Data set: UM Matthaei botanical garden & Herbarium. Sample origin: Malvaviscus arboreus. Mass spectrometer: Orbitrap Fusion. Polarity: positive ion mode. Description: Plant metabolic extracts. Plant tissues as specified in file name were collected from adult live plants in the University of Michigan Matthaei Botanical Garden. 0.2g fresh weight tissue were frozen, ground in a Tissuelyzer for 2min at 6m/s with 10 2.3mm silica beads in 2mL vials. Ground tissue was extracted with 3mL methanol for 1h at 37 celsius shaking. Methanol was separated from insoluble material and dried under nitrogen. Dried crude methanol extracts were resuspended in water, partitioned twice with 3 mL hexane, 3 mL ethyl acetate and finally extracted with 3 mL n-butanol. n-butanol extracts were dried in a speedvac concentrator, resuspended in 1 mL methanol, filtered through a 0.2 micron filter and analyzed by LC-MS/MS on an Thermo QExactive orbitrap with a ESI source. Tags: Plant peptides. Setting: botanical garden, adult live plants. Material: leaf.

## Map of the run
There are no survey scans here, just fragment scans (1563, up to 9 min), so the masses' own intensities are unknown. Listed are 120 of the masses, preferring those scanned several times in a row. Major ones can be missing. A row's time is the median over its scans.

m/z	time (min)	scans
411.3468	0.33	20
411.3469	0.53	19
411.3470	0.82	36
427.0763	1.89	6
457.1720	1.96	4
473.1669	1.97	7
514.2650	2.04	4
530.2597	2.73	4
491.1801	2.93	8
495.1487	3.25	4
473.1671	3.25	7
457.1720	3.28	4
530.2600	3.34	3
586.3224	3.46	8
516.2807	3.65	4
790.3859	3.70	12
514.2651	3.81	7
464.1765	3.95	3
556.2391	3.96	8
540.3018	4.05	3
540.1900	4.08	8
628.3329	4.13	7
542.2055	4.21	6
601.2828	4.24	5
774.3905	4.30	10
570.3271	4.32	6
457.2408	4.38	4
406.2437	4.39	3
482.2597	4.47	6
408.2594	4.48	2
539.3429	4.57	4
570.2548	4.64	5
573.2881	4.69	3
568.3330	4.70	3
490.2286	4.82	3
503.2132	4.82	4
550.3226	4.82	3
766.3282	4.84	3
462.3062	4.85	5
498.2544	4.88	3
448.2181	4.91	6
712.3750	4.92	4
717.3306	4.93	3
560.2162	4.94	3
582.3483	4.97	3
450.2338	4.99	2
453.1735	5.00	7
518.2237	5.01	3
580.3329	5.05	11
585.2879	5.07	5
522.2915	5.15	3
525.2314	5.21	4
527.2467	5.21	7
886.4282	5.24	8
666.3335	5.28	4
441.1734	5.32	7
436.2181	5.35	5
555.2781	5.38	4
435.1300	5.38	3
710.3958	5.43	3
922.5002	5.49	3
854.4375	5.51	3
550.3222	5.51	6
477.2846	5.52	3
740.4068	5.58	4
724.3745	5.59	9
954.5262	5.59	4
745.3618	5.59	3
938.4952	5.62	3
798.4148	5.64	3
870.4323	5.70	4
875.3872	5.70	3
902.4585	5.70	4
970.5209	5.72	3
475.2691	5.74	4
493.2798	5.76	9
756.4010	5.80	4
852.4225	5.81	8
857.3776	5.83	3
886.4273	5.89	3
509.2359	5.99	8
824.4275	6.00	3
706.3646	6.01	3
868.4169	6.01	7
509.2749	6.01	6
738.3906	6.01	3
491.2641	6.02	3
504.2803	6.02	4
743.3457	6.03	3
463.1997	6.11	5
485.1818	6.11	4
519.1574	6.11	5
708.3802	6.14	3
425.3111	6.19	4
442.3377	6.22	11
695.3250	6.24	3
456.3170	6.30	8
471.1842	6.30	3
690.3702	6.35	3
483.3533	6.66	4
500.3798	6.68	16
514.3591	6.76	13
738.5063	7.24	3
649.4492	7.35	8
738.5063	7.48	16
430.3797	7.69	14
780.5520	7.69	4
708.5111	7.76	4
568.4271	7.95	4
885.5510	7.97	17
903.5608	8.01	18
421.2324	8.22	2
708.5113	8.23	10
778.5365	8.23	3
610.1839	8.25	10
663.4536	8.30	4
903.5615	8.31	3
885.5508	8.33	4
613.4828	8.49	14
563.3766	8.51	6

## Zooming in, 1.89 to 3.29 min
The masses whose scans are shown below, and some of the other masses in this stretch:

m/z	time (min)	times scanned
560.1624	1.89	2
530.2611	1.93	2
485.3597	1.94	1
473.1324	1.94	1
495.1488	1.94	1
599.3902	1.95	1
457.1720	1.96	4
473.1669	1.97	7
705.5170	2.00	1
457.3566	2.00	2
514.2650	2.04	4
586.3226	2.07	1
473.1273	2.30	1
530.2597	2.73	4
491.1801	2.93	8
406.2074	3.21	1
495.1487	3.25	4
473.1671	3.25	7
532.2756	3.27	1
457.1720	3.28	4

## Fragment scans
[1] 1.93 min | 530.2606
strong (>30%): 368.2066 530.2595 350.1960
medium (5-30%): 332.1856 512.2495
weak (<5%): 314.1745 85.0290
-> C25H40NO11+; most likely C25H39NO11 as [M+H]+. No structure assigned.

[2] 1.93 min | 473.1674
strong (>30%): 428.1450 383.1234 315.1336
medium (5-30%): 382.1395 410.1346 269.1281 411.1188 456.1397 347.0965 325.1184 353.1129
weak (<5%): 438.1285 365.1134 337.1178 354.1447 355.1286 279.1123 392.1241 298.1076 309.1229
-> C22H25N4O8+; most likely C22H24N4O8 as [M+H]+. No structure assigned. Likely class: Carboxylic acids and derivatives.
Ranked candidates for C22H24N4O8 [M+H]+:
  NC(=O)C(O)C1NC(=O)C(N)Cc2ccc(O)c(c2)Oc2cccc(c2)CC(C(=O)O)NC1=O (0.20)
  NC(=O)C(O)C1N=C(O)C(N)Cc2ccc(O)c(c2)Oc2ccc(cc2)CC(C(=O)O)N=C1O (0.12)
  not listed (0.68)

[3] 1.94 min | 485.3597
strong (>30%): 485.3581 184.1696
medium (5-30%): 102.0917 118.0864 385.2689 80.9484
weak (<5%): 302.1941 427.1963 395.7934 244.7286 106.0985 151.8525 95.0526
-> C26H49N2O6+; most likely C26H48N2O6 as [M+H]+. No structure assigned.
Ranked candidates for C26H48N2O6 [M+H]+:
  CC1(C)CC(OC(=O)CCC(=O)OC2CC(C)(C)N(CCO)C(C)(C)C2)CC(C)(C)N1CCO (0.49)
  CCON1C(C)(C)CC(OC(=O)CCC(=O)OC2CC(C)(C)N(OCC)C(C)(C)C2)CC1(C)C (0.05)
  not listed (0.46)

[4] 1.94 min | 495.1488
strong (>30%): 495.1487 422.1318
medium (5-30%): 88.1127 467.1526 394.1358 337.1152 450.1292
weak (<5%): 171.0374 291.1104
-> Elutes with scan 2, and the two masses fit one molecule, C22H24N4O8, as [M+H]+ there and [M+Na]+ here. The ion is then C22H24N4NaO8+.
Ranked candidates for C22H24N4O8 [M+Na]+:
  NC(=O)C(O)C1NC(=O)C(N)Cc2ccc(O)c(c2)Oc2cccc(c2)CC(C(=O)O)NC1=O (0.16)
  NC(=O)C(O)C1N=C(O)C(N)Cc2ccc(O)c(c2)Oc2ccc(cc2)CC(C(=O)O)N=C1O (0.04)
  not listed (0.80)

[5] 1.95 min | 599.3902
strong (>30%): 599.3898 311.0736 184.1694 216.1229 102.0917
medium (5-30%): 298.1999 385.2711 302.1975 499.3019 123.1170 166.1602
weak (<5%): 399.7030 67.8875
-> Low-mass fragments fit 123.1170 C9H15+, 102.0917 C5H12NO+.

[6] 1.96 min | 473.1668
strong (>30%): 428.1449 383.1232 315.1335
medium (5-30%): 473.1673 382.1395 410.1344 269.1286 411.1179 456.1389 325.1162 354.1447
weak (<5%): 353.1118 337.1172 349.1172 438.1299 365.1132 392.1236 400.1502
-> Assigned product ions: 428.1449 C21H22N3O7+, 383.1232 C20H19N2O6+. C22H25N4O8+; most likely C22H24N4O8 as [M+H]+. No structure assigned. Likely class: Carboxylic acids and derivatives.
Ranked candidates for C22H24N4O8 [M+H]+:
  NC(=O)C(O)C1NC(=O)C(N)Cc2ccc(O)c(c2)Oc2cccc(c2)CC(C(=O)O)NC1=O (0.20)
  NC(=O)C(O)C1N=C(O)C(N)Cc2ccc(O)c(c2)Oc2ccc(cc2)CC(C(=O)O)N=C1O (0.12)
  not listed (0.68)

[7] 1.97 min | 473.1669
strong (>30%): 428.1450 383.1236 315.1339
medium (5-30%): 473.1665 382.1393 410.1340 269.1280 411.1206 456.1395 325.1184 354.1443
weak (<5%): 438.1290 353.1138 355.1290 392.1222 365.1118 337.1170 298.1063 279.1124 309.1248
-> C22H25N4O8+; most likely C22H24N4O8 as [M+H]+. No structure assigned. Likely class: Carboxylic acids and derivatives.
Ranked candidates for C22H24N4O8 [M+H]+:
  NC(=O)C(O)C1NC(=O)C(N)Cc2ccc(O)c(c2)Oc2cccc(c2)CC(C(=O)O)NC1=O (0.20)
  NC(=O)C(O)C1N=C(O)C(N)Cc2ccc(O)c(c2)Oc2ccc(cc2)CC(C(=O)O)N=C1O (0.12)
  not listed (0.68)

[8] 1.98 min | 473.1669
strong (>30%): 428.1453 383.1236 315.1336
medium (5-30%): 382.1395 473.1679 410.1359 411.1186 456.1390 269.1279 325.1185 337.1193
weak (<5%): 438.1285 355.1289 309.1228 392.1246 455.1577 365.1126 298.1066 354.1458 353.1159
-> C22H25N4O8+; most likely C22H24N4O8 as [M+H]+. No structure assigned. Likely class: Carboxylic acids and derivatives.
Ranked candidates for C22H24N4O8 [M+H]+:
  NC(=O)C(O)C1NC(=O)C(N)Cc2ccc(O)c(c2)Oc2cccc(c2)CC(C(=O)O)NC1=O (0.20)
  NC(=O)C(O)C1N=C(O)C(N)Cc2ccc(O)c(c2)Oc2ccc(cc2)CC(C(=O)O)N=C1O (0.12)
  not listed (0.68)

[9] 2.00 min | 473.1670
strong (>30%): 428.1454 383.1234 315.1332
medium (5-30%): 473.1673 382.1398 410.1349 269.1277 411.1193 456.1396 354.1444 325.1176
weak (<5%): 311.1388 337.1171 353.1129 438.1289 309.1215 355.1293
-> C22H25N4O8+; most likely C22H24N4O8 as [M+H]+. No structure assigned. Likely class: Carboxylic acids and derivatives.
Ranked candidates for C22H24N4O8 [M+H]+:
  NC(=O)C(O)C1NC(=O)C(N)Cc2ccc(O)c(c2)Oc2cccc(c2)CC(C(=O)O)NC1=O (0.20)
  NC(=O)C(O)C1N=C(O)C(N)Cc2ccc(O)c(c2)Oc2ccc(cc2)CC(C(=O)O)N=C1O (0.12)
  not listed (0.68)

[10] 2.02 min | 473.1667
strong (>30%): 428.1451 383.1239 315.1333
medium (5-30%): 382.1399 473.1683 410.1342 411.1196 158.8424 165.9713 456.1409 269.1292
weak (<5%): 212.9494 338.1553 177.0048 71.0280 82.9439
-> C22H25N4O8+; most likely C22H24N4O8 as [M+H]+. No structure assigned. Likely class: Carboxylic acids and derivatives.
Ranked candidates for C22H24N4O8 [M+H]+:
  NC(=O)C(O)C1NC(=O)C(N)Cc2ccc(O)c(c2)Oc2cccc(c2)CC(C(=O)O)NC1=O (0.19)
  NC(=O)C(O)C1N=C(O)C(N)Cc2ccc(O)c(c2)Oc2ccc(cc2)CC(C(=O)O)N=C1O (0.12)
  not listed (0.69)

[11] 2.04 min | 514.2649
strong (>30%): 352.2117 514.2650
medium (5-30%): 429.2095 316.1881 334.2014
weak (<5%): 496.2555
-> C25H40NO10+; most likely C25H39NO10 as [M+H]+. No structure assigned.

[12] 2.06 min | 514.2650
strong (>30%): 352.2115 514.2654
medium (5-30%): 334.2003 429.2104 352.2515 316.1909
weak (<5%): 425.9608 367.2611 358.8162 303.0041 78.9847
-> C25H40NO10+; most likely C25H39NO10 as [M+H]+. No structure assigned.

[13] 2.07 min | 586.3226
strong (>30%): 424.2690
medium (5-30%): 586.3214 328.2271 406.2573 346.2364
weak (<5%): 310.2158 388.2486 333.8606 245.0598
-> Tentative composition C29H48NO11+.

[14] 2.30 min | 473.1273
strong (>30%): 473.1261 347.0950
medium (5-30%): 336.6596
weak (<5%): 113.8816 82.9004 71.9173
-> Tentative composition C18H26NaO13+.
Ranked candidates for C18H26O13 [M+Na]+:
  Cc1occc(=O)c1OC1OC(COCC2OC(O)C(O)C(O)C2O)C(O)C(O)C1O (0.15)
  not listed (0.85)

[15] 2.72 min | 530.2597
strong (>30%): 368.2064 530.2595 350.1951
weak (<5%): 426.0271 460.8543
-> C25H40NO11+; most likely C25H39NO11 as [M+H]+. No structure assigned. This scan alone may not settle the call.

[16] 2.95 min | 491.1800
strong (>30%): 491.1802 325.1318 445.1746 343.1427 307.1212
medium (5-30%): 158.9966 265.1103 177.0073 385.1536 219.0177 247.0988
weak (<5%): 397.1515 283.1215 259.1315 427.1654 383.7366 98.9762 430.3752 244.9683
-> Tentative formulas, best first: C19H31N4O9S+ 0.14. Mass differences fit CH2O2 to 445.1746.

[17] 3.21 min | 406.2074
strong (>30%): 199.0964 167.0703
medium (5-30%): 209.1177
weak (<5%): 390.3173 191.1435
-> Assigned product ions: 209.1177 C12H17O3+, 199.0964 C10H15O4+, 167.0703 C9H11O3+. Tentative composition C18H32NO9+.

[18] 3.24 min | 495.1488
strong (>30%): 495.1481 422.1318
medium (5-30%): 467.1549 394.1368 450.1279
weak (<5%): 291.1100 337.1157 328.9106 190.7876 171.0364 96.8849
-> C22H24N4NaO8+; most likely C22H24N4O8 as [M+Na]+. No structure assigned. Likely class: Carboxylic acids and derivatives.
Ranked candidates for C22H24N4O8 [M+Na]+:
  NC(=O)C(O)C1NC(=O)C(N)Cc2ccc(O)c(c2)Oc2cccc(c2)CC(C(=O)O)NC1=O (0.27)
  NC(=O)C(O)C1N=C(O)C(N)Cc2ccc(O)c(c2)Oc2ccc(cc2)CC(C(=O)O)N=C1O (0.04)
  not listed (0.69)

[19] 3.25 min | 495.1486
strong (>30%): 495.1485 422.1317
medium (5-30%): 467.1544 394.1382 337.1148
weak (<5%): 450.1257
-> C22H24N4NaO8+; most likely C22H24N4O8 as [M+Na]+. No structure assigned. Likely class: Carboxylic acids and derivatives.
Ranked candidates for C22H24N4O8 [M+Na]+:
  NC(=O)C(O)C1NC(=O)C(N)Cc2ccc(O)c(c2)Oc2cccc(c2)CC(C(=O)O)NC1=O (0.27)
  NC(=O)C(O)C1N=C(O)C(N)Cc2ccc(O)c(c2)Oc2ccc(cc2)CC(C(=O)O)N=C1O (0.04)
  not listed (0.69)

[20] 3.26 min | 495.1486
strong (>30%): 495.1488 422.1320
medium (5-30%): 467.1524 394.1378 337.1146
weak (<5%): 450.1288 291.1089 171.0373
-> C22H24N4NaO8+; most likely C22H24N4O8 as [M+Na]+. No structure assigned. Likely class: Carboxylic acids and derivatives.
Ranked candidates for C22H24N4O8 [M+Na]+:
  NC(=O)C(O)C1NC(=O)C(N)Cc2ccc(O)c(c2)Oc2cccc(c2)CC(C(=O)O)NC1=O (0.27)
  NC(=O)C(O)C1N=C(O)C(N)Cc2ccc(O)c(c2)Oc2ccc(cc2)CC(C(=O)O)N=C1O (0.04)
  not listed (0.69)

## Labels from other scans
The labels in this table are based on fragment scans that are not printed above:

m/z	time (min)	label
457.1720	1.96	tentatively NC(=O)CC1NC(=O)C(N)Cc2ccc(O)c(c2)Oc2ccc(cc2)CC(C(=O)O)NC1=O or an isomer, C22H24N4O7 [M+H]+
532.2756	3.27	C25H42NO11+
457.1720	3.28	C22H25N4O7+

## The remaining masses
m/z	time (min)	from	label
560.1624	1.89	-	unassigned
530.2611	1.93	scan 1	probably C25H39NO11 [M+H]+
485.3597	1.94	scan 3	probably C26H48N2O6 [M+H]+
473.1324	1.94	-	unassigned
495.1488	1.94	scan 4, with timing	probably [M+Na]+ of the molecule that gives 473.1669 (C22H24N4O8)
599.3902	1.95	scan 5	unassigned
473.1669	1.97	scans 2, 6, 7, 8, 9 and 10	probably C22H24N4O8 [M+H]+
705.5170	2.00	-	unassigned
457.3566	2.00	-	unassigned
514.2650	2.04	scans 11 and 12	probably C25H39NO10 [M+H]+
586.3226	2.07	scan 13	tentatively C29H48NO11+
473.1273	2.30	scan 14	tentatively C18H26NaO13+
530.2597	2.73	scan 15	probably C25H39NO11 [M+H]+
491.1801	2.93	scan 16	unassigned
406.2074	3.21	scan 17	tentatively C18H32NO9+
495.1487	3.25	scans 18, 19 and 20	probably C22H24N4O8 [M+Na]+
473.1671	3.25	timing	probably [M+H]+ of the molecule that gives 495.1487 (C22H24N4O8)

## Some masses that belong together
- At 1.97 min, 2 masses probably come from one molecule, C22H24N4O8: 473.1669 [M+H]+ and 495.1488 [M+Na]+.
- At 3.25 min, 2 masses probably come from one molecule, C22H24N4O8: 495.1487 [M+Na]+ and 473.1671 [M+H]+.